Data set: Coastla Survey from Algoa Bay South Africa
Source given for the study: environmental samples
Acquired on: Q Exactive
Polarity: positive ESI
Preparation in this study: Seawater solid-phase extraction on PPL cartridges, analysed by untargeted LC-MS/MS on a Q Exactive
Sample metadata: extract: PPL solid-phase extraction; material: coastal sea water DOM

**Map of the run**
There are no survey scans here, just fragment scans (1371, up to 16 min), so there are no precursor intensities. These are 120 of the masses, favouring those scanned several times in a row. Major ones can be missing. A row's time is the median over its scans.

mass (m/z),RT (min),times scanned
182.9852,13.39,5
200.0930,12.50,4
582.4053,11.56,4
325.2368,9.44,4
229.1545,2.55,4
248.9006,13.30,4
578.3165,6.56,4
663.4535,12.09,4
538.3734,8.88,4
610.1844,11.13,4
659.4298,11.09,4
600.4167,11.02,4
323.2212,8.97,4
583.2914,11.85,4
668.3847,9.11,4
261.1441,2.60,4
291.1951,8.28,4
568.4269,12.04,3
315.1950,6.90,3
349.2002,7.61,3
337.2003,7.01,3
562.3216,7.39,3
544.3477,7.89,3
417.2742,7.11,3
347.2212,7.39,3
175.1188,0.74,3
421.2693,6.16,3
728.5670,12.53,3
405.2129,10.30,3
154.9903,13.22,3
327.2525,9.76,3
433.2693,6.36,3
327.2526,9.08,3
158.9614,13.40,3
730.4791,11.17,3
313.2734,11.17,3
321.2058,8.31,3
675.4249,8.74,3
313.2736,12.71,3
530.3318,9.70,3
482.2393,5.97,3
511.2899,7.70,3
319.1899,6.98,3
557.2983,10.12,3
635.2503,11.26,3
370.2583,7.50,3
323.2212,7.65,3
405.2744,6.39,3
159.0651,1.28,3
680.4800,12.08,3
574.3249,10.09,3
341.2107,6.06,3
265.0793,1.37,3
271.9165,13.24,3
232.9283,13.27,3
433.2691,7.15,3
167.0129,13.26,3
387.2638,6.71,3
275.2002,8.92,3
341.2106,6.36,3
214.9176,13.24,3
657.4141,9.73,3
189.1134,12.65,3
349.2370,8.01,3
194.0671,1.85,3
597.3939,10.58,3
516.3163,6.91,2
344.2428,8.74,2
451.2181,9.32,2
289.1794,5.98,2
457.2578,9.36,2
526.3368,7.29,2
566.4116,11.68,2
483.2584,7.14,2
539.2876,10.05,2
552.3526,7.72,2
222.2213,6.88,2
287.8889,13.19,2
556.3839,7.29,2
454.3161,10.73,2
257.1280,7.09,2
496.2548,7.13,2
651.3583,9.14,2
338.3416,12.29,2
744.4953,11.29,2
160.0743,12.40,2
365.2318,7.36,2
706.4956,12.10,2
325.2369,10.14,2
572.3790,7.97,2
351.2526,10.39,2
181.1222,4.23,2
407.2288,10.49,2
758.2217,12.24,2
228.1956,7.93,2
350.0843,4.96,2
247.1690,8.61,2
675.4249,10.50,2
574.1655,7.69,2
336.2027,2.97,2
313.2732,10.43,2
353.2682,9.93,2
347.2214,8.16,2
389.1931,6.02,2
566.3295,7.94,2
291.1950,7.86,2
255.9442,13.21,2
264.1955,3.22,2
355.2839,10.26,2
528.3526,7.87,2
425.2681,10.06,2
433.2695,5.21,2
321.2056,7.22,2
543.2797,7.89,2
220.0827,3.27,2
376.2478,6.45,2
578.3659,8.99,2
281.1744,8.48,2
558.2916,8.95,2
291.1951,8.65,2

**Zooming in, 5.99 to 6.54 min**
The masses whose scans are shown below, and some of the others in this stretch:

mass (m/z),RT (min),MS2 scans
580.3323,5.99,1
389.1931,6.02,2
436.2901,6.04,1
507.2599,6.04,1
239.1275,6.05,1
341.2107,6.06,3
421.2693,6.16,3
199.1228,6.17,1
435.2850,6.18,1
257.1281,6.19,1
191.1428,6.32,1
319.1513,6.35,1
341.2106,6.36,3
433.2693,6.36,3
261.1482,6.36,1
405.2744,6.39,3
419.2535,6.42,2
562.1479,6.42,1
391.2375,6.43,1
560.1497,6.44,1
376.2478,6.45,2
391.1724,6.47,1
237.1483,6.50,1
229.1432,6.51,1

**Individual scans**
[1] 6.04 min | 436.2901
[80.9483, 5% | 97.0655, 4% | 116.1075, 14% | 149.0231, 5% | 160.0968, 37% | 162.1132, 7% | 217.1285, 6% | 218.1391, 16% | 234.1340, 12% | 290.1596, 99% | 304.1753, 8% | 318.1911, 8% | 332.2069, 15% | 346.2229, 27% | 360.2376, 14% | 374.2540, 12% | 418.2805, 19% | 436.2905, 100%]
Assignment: Tentative composition C21H42NO8+. Confidence 0.51.
Peak formulas, by exact mass:
  m/z 97.0655 C6H9O+
  m/z 116.1075 C6H14NO+
  m/z 149.0231 C8H5O3+
  m/z 160.0968 C7H14NO3+
  m/z 162.1132 C7H16NO3+
  m/z 218.1391 C10H20NO4+
  m/z 234.1340 C10H20NO5+
  m/z 290.1596 C13H24NO6+
  m/z 304.1753 C14H26NO6+
  m/z 318.1911 C15H28NO6+
  m/z 332.2069 C16H30NO6+
  m/z 346.2229 C17H32NO6+
  m/z 360.2376 C18H34NO6+
  m/z 374.2540 C19H36NO6+
  m/z 418.2805 C21H40NO7+
  m/z 436.2905 precursor

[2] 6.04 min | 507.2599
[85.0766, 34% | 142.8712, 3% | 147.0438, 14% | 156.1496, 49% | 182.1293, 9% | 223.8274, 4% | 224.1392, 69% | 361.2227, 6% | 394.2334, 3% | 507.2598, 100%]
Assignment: Fragments with one fitting formula: 156.1496 C8H18N3+, 85.0766 C4H9N2+. Tentative formulas, best first: C28H35N4O5+, score 0.26. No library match.

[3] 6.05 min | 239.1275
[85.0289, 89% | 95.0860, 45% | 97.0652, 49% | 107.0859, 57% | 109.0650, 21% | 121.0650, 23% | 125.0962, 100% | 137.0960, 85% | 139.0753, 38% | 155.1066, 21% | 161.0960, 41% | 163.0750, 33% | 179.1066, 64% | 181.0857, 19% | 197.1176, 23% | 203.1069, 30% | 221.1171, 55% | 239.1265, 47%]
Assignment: Likely formula C13H18O4 ([M+H]+, ion C13H19O4+). Confidence 0.96.
Peak formulas, by exact mass:
  m/z 85.0289 C4H5O2+
  m/z 95.0860 C7H11+
  m/z 97.0652 C6H9O+
  m/z 107.0859 C8H11+
  m/z 109.0650 C7H9O+
  m/z 121.0650 C8H9O+
  m/z 125.0962 C8H13O+
  m/z 137.0960 C9H13O+
  m/z 139.0753 C8H11O2+
  m/z 155.1066 C9H15O2+
  m/z 161.0960 C11H13O+
  m/z 163.0750 C10H11O2+
  m/z 179.1066 C11H15O2+
  m/z 181.0857 C10H13O3+
  m/z 197.1176 C11H17O3+
  m/z 203.1069 C13H15O2+
  m/z 221.1171 C13H17O3+
  m/z 239.1265 precursor

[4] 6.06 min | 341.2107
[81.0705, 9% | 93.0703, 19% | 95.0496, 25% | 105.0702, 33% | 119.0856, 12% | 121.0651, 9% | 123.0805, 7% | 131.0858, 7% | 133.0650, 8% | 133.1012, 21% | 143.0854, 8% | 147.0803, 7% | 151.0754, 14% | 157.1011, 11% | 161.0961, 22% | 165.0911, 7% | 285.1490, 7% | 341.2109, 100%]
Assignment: The ion is C22H29O3+. Confidence 1.00.
Peak formulas, by exact mass:
  m/z 81.0705 C6H9+
  m/z 93.0703 C7H9+
  m/z 95.0496 C6H7O+
  m/z 105.0702 C8H9+
  m/z 119.0856 C9H11+
  m/z 121.0651 C8H9O+
  m/z 123.0805 C8H11O+
  m/z 131.0858 C10H11+
  m/z 133.0650 C9H9O+
  m/z 143.0854 C11H11+
  m/z 147.0803 C10H11O+
  m/z 151.0754 C9H11O2+
  m/z 157.1011 C12H13+
  m/z 161.0961 C11H13O+
  m/z 165.0911 C10H13O2+
  m/z 285.1490 C18H21O3+
  m/z 341.2109 precursor

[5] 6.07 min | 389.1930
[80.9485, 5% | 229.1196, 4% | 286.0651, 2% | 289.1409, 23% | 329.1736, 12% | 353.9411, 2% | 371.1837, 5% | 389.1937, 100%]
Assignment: The ion is C20H30NaO6+. Confidence 0.92.
Peak formulas, by exact mass:
  m/z 229.1196 C13H18NaO2+
  m/z 289.1409 C15H22NaO4+
  m/z 329.1736 C18H26NaO4+
  m/z 371.1837 C20H28NaO5+
  m/z 389.1937 precursor
Candidates for C20H30O6 [M+Na]+, with the chance of each:
  0.09 CC=C(C)C(=O)OC1CCC2(C)CC(=O)C(C(C)C(=O)O)CC2C1(C)O
  0.04 CC=CC(CC1C(=O)C=CC1(O)CCCCCCCC(=O)O)OC(C)=O
  0.87 none of these

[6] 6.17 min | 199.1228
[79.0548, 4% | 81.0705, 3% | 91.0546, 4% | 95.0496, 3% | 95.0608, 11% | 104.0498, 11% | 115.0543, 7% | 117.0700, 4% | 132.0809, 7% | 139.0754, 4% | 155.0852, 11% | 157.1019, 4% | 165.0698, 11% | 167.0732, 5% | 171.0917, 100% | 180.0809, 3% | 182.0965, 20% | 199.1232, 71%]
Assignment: Likely formula C13H14N2 ([M+H]+, ion C13H15N2+). Confidence 0.74.
Peak formulas, by exact mass:
  m/z 79.0548 C6H7+
  m/z 91.0546 C7H7+
  m/z 95.0608 C5H7N2+
  m/z 104.0498 C7H6N+
  m/z 115.0543 C9H7+
  m/z 132.0809 C9H10N+
  m/z 155.0852 C12H11+
  m/z 157.1019 C12H13+
  m/z 171.0917 C11H11N2+
  m/z 182.0965 C13H12N+
  m/z 199.1232 precursor

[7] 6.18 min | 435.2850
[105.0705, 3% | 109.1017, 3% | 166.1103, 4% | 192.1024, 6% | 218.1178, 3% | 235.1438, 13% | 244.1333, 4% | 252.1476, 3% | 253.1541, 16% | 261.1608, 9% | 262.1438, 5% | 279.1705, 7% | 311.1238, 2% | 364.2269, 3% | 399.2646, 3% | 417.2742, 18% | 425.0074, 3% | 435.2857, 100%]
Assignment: Likely formula C24H38N2O5 ([M+H]+, ion C24H39N2O5+). Confidence 0.71.
Peak formulas, by exact mass:
  m/z 105.0705 C8H9+
  m/z 109.1017 C8H13+
  m/z 166.1103 C9H14N2O+•
  m/z 192.1024 C11H14NO2+
  m/z 218.1178 C13H16NO2+
  m/z 235.1438 C13H19N2O2+
  m/z 244.1333 C15H18NO2+
  m/z 252.1476 C13H20N2O3+•
  m/z 253.1541 C13H21N2O3+
  m/z 261.1608 C15H21N2O2+
  m/z 262.1438 C15H20NO3+
  m/z 279.1705 C15H23N2O3+
  m/z 364.2269 C24H30NO2+
  m/z 399.2646 C24H35N2O3+
  m/z 417.2742 C24H37N2O4+
  m/z 435.2857 precursor

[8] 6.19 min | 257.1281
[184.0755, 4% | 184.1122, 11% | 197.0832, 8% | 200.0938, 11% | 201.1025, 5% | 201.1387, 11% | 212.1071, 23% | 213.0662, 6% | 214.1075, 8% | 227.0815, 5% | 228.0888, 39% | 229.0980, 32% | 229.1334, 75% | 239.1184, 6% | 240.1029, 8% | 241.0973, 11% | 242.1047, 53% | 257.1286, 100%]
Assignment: The ion is C15H17N2O2+. Confidence 1.00.
Peak formulas, by exact mass:
  m/z 184.0755 C12H10NO+
  m/z 184.1122 C13H14N+
  m/z 197.0832 C13H11NO+•
  m/z 200.0938 C12H12N2O+•
  m/z 201.1025 C12H13N2O+
  m/z 201.1387 C13H17N2+
  m/z 212.1071 C14H14NO+
  m/z 213.0662 C12H9N2O2+
  m/z 227.0815 C13H11N2O2+
  m/z 228.0888 C13H12N2O2+•
  m/z 229.0980 C13H13N2O2+
  m/z 229.1334 C14H17N2O+
  m/z 239.1184 C15H15N2O+
  m/z 240.1029 C15H14NO2+
  m/z 241.0973 C14H13N2O2+
  m/z 242.1047 C14H14N2O2+•
  m/z 257.1286 precursor

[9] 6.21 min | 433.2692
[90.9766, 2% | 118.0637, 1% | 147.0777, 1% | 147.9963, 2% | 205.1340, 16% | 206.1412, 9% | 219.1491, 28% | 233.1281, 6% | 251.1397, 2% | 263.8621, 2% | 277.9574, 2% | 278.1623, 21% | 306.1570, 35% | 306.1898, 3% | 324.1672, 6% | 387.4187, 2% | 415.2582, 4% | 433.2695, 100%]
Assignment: Tentative formulas, best first: C24H37N2O5+, score 0.94. If right, neutral C24H36N2O5, [M+H]+. Under C24H37N2O5+: peaks explained: 251.1397 C13H19N2O3+, 233.1281 C13H17N2O2+, 219.1491 C13H19N2O+, 205.1340 C12H17N2O+. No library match.

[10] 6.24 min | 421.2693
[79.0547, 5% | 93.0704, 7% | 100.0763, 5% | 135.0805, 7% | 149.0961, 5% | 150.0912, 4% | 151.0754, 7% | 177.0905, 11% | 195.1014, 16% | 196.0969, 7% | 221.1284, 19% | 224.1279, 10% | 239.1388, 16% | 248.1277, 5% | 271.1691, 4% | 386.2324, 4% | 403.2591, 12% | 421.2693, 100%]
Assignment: The ion is C23H37N2O5+. Confidence 0.93.
Peak formulas, by exact mass:
  m/z 79.0547 C6H7+
  m/z 93.0704 C7H9+
  m/z 100.0763 C5H10NO+
  m/z 135.0805 C9H11O+
  m/z 149.0961 C10H13O+
  m/z 150.0912 C9H12NO+
  m/z 151.0754 C9H11O2+
  m/z 177.0905 C11H13O2+
  m/z 195.1014 C11H15O3+
  m/z 196.0969 C10H14NO3+
  m/z 221.1284 C12H17N2O2+
  m/z 224.1279 C12H18NO3+
  m/z 239.1388 C12H19N2O3+
  m/z 248.1277 C14H18NO3+
  m/z 271.1691 C18H23O2+
  m/z 386.2324 C23H32NO4+
  m/z 403.2591 C23H35N2O4+
  m/z 421.2693 precursor

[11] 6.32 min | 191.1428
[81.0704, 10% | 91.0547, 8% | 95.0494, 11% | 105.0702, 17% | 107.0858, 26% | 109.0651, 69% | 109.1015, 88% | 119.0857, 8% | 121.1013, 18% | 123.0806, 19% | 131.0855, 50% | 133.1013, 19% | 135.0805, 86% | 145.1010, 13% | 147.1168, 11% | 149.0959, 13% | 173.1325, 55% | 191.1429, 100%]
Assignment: The ion is C13H19O+. Confidence 1.00.
Peak formulas, by exact mass:
  m/z 81.0704 C6H9+
  m/z 91.0547 C7H7+
  m/z 95.0494 C6H7O+
  m/z 105.0702 C8H9+
  m/z 107.0858 C8H11+
  m/z 109.0651 C7H9O+
  m/z 109.1015 C8H13+
  m/z 119.0857 C9H11+
  m/z 123.0806 C8H11O+
  m/z 131.0855 C10H11+
  m/z 135.0805 C9H11O+
  m/z 145.1010 C11H13+
  m/z 147.1168 C11H15+
  m/z 149.0959 C10H13O+
  m/z 173.1325 C13H17+
  m/z 191.1429 precursor
Candidates for C13H18O [M+H]+, with the chance of each:
  0.23 4-(2,6,6-trimethylcyclohex-2-en-1-ylidene)but-3-en-2-one, CC(=O)C=C=C1C(C)=CCCC1(C)C
  0.08 4-(6,6-dimethyl-2-bicyclo[3.1.1]hept-2-enyl)but-3-en-2-one, CC(=O)C=CC1=CCC2CC1C2(C)C
  0.69 none of these

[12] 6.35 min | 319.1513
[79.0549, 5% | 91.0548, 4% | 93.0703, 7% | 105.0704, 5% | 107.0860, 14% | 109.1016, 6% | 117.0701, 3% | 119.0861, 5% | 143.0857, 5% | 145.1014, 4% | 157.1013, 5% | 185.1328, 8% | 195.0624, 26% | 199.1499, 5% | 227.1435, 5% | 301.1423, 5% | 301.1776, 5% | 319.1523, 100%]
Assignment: Likely formula C16H24O5 ([M+Na]+, ion C16H24NaO5+). Confidence 0.76.
Peak formulas, by exact mass:
  m/z 79.0549 C6H7+
  m/z 91.0548 C7H7+
  m/z 93.0703 C7H9+
  m/z 105.0704 C8H9+
  m/z 107.0860 C8H11+
  m/z 109.1016 C8H13+
  m/z 117.0701 C9H9+
  m/z 119.0861 C9H11+
  m/z 143.0857 C11H11+
  m/z 145.1014 C11H13+
  m/z 157.1013 C12H13+
  m/z 185.1328 C14H17+
  m/z 195.0624 C8H12NaO4+
  m/z 227.1435 C16H19O+
  m/z 301.1423 C16H22NaO4+
  m/z 319.1523 precursor

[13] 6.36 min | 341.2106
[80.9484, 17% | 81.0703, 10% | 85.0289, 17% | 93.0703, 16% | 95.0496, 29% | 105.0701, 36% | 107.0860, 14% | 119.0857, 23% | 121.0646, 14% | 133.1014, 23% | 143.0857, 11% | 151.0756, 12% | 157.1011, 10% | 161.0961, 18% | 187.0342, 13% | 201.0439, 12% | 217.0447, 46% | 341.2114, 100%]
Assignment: The ion is C22H29O3+. Confidence 0.96.
Peak formulas, by exact mass:
  m/z 81.0703 C6H9+
  m/z 85.0289 C4H5O2+
  m/z 93.0703 C7H9+
  m/z 95.0496 C6H7O+
  m/z 105.0701 C8H9+
  m/z 107.0860 C8H11+
  m/z 119.0857 C9H11+
  m/z 121.0646 C8H9O+
  m/z 143.0857 C11H11+
  m/z 151.0756 C9H11O2+
  m/z 157.1011 C12H13+
  m/z 161.0961 C11H13O+
  m/z 341.2114 precursor

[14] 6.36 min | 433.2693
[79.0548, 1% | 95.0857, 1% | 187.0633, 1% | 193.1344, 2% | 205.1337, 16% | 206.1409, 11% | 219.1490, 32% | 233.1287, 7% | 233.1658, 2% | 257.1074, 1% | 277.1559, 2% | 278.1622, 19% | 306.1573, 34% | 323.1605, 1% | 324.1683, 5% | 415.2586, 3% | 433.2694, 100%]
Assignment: Formula only (level 4): C24H36N2O5, [M+H]+.
Peak formulas, by exact mass:
  m/z 193.1344 C11H17N2O+
  m/z 205.1337 C12H17N2O+
  m/z 206.1409 C12H18N2O+•
  m/z 219.1490 C13H19N2O+
  m/z 233.1287 C13H17N2O2+
  m/z 233.1658 C14H21N2O+
  m/z 277.1559 C15H21N2O3+
  m/z 278.1622 C15H22N2O3+•
  m/z 306.1573 C16H22N2O4+•
  m/z 323.1605 C16H23N2O5+
  m/z 324.1683 C16H24N2O5+•
  m/z 415.2586 C24H35N2O4+
  m/z 433.2694 precursor

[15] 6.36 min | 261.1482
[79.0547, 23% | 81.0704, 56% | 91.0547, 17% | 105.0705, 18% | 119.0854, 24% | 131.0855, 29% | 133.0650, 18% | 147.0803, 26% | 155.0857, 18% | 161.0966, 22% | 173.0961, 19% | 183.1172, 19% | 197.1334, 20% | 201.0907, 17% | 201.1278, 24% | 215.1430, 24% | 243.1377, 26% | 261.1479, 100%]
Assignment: The ion is C16H21O3+. Confidence 0.99.
Peak formulas, by exact mass:
  m/z 79.0547 C6H7+
  m/z 81.0704 C6H9+
  m/z 91.0547 C7H7+
  m/z 105.0705 C8H9+
  m/z 119.0854 C9H11+
  m/z 131.0855 C10H11+
  m/z 133.0650 C9H9O+
  m/z 147.0803 C10H11O+
  m/z 155.0857 C12H11+
  m/z 161.0966 C11H13O+
  m/z 173.0961 C12H13O+
  m/z 183.1172 C14H15+
  m/z 197.1334 C15H17+
  m/z 201.0907 C13H13O2+
  m/z 201.1278 C14H17O+
  m/z 215.1430 C15H19O+
  m/z 243.1377 C16H19O2+
  m/z 261.1479 precursor

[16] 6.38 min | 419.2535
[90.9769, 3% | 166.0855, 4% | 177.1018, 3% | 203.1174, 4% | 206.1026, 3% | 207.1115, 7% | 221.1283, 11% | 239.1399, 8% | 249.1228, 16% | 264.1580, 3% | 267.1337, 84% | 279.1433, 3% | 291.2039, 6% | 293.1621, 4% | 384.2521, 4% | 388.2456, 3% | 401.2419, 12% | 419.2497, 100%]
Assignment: Tentative formulas, best first: C23H35N2O5+, score 0.89. If right, neutral C23H34N2O5, [M+H]+. Under C23H35N2O5+: fragments: 267.1337 C13H19N2O4+, 249.1228 C13H17N2O3+, 239.1399 C12H19N2O3+, 221.1283 C12H17N2O2+, 203.1174 C12H15N2O+, 166.0855 C9H12NO2+. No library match.

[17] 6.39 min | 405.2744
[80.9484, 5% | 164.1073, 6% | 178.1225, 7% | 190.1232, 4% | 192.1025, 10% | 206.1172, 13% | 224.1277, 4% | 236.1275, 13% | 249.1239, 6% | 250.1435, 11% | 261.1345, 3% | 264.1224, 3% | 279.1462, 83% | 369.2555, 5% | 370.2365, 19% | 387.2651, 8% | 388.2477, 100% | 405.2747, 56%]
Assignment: The ion is C23H37N2O4+. Confidence 0.99.
Peak formulas, by exact mass:
  m/z 164.1073 C10H14NO+
  m/z 178.1225 C11H16NO+
  m/z 192.1025 C11H14NO2+
  m/z 206.1172 C12H16NO2+
  m/z 236.1275 C13H18NO3+
  m/z 249.1239 C13H17N2O3+
  m/z 250.1435 C14H20NO3+
  m/z 279.1462 C15H21NO4+•
  m/z 387.2651 C23H35N2O3+
  m/z 388.2477 C23H34NO4+
  m/z 405.2747 precursor

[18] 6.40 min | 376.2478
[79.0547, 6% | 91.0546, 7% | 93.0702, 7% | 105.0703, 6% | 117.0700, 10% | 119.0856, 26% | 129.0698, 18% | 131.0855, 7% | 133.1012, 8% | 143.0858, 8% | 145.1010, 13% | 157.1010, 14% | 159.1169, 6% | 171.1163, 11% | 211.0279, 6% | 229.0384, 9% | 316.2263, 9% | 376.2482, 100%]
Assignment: Likely formula C22H33NO4 ([M+H]+, ion C22H34NO4+). Confidence 0.71.
Peak formulas, by exact mass:
  m/z 79.0547 C6H7+
  m/z 91.0546 C7H7+
  m/z 93.0702 C7H9+
  m/z 105.0703 C8H9+
  m/z 117.0700 C9H9+
  m/z 119.0856 C9H11+
  m/z 129.0698 C10H9+
  m/z 131.0855 C10H11+
  m/z 143.0858 C11H11+
  m/z 145.1010 C11H13+
  m/z 157.1010 C12H13+
  m/z 159.1169 C12H15+
  m/z 171.1163 C13H15+
  m/z 376.2482 precursor

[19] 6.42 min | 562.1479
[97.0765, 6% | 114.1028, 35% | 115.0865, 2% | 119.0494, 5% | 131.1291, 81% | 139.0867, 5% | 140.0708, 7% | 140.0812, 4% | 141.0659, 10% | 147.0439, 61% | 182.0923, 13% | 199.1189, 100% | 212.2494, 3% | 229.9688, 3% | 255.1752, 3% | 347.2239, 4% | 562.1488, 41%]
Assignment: Fragments with one fitting formula: 141.0659 C6H9N2O2+, 140.0708 C7H10NO2+, 131.1291 C5H15N4+, 114.1028 C5H12N3+, 97.0765 C5H9N2+. Formula: undetermined. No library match.

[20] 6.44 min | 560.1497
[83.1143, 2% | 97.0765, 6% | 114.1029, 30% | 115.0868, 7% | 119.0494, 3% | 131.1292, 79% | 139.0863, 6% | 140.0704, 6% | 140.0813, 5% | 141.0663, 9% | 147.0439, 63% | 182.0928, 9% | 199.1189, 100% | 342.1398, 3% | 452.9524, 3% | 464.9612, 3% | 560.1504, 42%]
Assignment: Fragments with one fitting formula: 141.0663 C6H9N2O2+, 140.0704 C7H10NO2+, 131.1292 C5H15N4+, 115.0868 C5H11N2O+, 114.1029 C5H12N3+, 97.0765 C5H9N2+. Formula: undetermined. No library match.

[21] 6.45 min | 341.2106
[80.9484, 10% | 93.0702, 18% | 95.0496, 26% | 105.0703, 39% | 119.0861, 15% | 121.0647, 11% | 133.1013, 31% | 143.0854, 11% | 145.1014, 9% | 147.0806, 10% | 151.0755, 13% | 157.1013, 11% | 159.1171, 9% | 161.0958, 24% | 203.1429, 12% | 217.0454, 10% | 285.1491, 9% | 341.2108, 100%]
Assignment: The ion is C22H29O3+. Confidence 1.00.
Peak formulas, by exact mass:
  m/z 93.0702 C7H9+
  m/z 95.0496 C6H7O+
  m/z 105.0703 C8H9+
  m/z 119.0861 C9H11+
  m/z 121.0647 C8H9O+
  m/z 143.0854 C11H11+
  m/z 145.1014 C11H13+
  m/z 147.0806 C10H11O+
  m/z 151.0755 C9H11O2+
  m/z 157.1013 C12H13+
  m/z 159.1171 C12H15+
  m/z 161.0958 C11H13O+
  m/z 203.1429 C14H19O+
  m/z 285.1491 C18H21O3+
  m/z 341.2108 precursor

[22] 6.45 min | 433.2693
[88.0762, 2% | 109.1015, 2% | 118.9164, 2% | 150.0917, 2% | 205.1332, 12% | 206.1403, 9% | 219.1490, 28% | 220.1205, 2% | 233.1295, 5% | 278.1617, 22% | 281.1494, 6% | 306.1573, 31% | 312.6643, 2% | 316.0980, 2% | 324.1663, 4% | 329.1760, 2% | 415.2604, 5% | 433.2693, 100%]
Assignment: Precursor loses H2O to 415.2604. Fragments with one fitting formula: 150.0917 C9H12NO+, 109.1015 C8H13+, 88.0762 C4H10NO+. Formula: undetermined. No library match.

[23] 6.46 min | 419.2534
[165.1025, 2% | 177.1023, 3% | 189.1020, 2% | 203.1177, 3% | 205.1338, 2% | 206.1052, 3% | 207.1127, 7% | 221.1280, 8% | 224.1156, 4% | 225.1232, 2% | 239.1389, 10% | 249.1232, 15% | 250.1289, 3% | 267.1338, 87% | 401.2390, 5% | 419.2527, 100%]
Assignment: Tentative composition C23H35N2O5+. Confidence 0.53.
Peak formulas, by exact mass:
  m/z 207.1127 C11H15N2O2+
  m/z 221.1280 C12H17N2O2+
  m/z 239.1389 C12H19N2O3+
  m/z 249.1232 C13H17N2O3+
  m/z 267.1338 C13H19N2O4+
  m/z 419.2527 precursor

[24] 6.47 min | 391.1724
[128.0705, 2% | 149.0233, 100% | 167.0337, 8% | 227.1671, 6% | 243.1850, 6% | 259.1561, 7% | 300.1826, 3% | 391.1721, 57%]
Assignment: Tentative composition C19H28NaO7+. This ion alone may not settle the call. Confidence 0.74.
Peak formulas, by exact mass:
  m/z 149.0233 C8H5O3+
  m/z 167.0337 C8H7O4+
  m/z 391.1721 precursor

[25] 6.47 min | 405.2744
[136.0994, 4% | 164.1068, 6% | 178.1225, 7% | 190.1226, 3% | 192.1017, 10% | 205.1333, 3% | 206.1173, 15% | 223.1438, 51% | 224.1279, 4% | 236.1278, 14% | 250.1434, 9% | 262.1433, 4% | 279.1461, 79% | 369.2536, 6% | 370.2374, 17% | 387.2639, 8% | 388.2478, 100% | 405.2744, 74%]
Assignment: The ion is C23H37N2O4+. Confidence 0.99.
Peak formulas, by exact mass:
  m/z 164.1068 C10H14NO+
  m/z 178.1225 C11H16NO+
  m/z 192.1017 C11H14NO2+
  m/z 206.1173 C12H16NO2+
  m/z 223.1438 C12H19N2O2+
  m/z 224.1279 C12H18NO3+
  m/z 236.1278 C13H18NO3+
  m/z 250.1434 C14H20NO3+
  m/z 279.1461 C15H21NO4+•
  m/z 369.2536 C23H33N2O2+
  m/z 370.2374 C23H32NO3+
  m/z 387.2639 C23H35N2O3+
  m/z 388.2478 C23H34NO4+
  m/z 405.2744 precursor

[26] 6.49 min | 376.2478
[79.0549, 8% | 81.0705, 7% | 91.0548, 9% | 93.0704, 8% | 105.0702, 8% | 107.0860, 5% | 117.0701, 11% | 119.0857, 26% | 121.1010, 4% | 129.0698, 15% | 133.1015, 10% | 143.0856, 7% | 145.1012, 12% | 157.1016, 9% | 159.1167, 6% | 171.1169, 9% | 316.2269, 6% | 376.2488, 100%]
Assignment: Likely formula C22H33NO4 ([M+H]+, ion C22H34NO4+). Confidence 0.72.
Peak formulas, by exact mass:
  m/z 79.0549 C6H7+
  m/z 81.0705 C6H9+
  m/z 91.0548 C7H7+
  m/z 93.0704 C7H9+
  m/z 105.0702 C8H9+
  m/z 107.0860 C8H11+
  m/z 117.0701 C9H9+
  m/z 119.0857 C9H11+
  m/z 129.0698 C10H9+
  m/z 143.0856 C11H11+
  m/z 145.1012 C11H13+
  m/z 157.1016 C12H13+
  m/z 159.1167 C12H15+
  m/z 171.1169 C13H15+
  m/z 316.2269 C20H30NO2+
  m/z 376.2488 precursor

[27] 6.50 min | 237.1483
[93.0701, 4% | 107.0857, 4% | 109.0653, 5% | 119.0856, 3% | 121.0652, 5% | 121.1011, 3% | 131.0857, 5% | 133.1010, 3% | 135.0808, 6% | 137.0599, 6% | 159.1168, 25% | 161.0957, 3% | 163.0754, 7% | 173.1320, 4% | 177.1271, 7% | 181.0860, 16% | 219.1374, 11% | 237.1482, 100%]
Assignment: Likely formula C14H20O3 ([M+H]+, ion C14H21O3+). Confidence 0.90.
Peak formulas, by exact mass:
  m/z 93.0701 C7H9+
  m/z 107.0857 C8H11+
  m/z 109.0653 C7H9O+
  m/z 119.0856 C9H11+
  m/z 121.0652 C8H9O+
  m/z 131.0857 C10H11+
  m/z 135.0808 C9H11O+
  m/z 137.0599 C8H9O2+
  m/z 159.1168 C12H15+
  m/z 161.0957 C11H13O+
  m/z 163.0754 C10H11O2+
  m/z 173.1320 C13H17+
  m/z 177.1271 C12H17O+
  m/z 181.0860 C10H13O3+
  m/z 219.1374 C14H19O2+
  m/z 237.1482 precursor

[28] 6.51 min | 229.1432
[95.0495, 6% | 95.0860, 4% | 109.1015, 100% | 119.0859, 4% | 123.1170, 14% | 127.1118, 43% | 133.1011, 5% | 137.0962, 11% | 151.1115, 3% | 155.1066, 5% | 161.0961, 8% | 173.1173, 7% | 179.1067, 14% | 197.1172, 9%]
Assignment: Likely formula C12H20O4 ([M+H]+, ion C12H21O4+). Confidence 0.99. Class: Keto acids and derivatives.
Peak formulas, by exact mass:
  m/z 95.0495 C6H7O+
  m/z 109.1015 C8H13+
  m/z 119.0859 C9H11+
  m/z 123.1170 C9H15+
  m/z 127.1118 C8H15O+
  m/z 137.0962 C9H13O+
  m/z 155.1066 C9H15O2+
  m/z 161.0961 C11H13O+
  m/z 173.1173 C9H17O3+
  m/z 179.1067 C11H15O2+
  m/z 197.1172 C11H17O3+

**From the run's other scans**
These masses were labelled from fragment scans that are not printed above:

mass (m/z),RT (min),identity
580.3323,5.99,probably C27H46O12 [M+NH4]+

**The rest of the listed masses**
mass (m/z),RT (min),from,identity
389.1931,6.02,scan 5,C20H30NaO6+
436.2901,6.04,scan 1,tentatively C21H42NO8+
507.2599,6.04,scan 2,unlabelled
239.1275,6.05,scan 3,probably C13H18O4 [M+H]+
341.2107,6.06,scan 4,C22H29O3+
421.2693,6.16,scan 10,C23H37N2O5+
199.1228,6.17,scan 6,probably C13H14N2 [M+H]+
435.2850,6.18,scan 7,probably C24H38N2O5 [M+H]+
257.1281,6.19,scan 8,C15H17N2O2+
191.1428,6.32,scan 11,C13H19O+
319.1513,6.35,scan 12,probably C16H24O5 [M+Na]+
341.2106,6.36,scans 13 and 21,C22H29O3+
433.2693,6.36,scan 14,probably C24H36N2O5 [M+H]+
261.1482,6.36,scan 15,C16H21O3+
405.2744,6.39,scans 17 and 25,C23H37N2O4+
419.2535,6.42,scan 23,tentatively C23H35N2O5+
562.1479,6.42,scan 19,unlabelled
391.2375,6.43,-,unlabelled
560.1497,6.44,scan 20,unlabelled
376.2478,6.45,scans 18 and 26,probably C22H33NO4 [M+H]+
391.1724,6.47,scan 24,tentatively C19H28NaO7+
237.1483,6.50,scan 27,probably C14H20O3 [M+H]+
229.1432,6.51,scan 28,probably C12H20O4 [M+H]+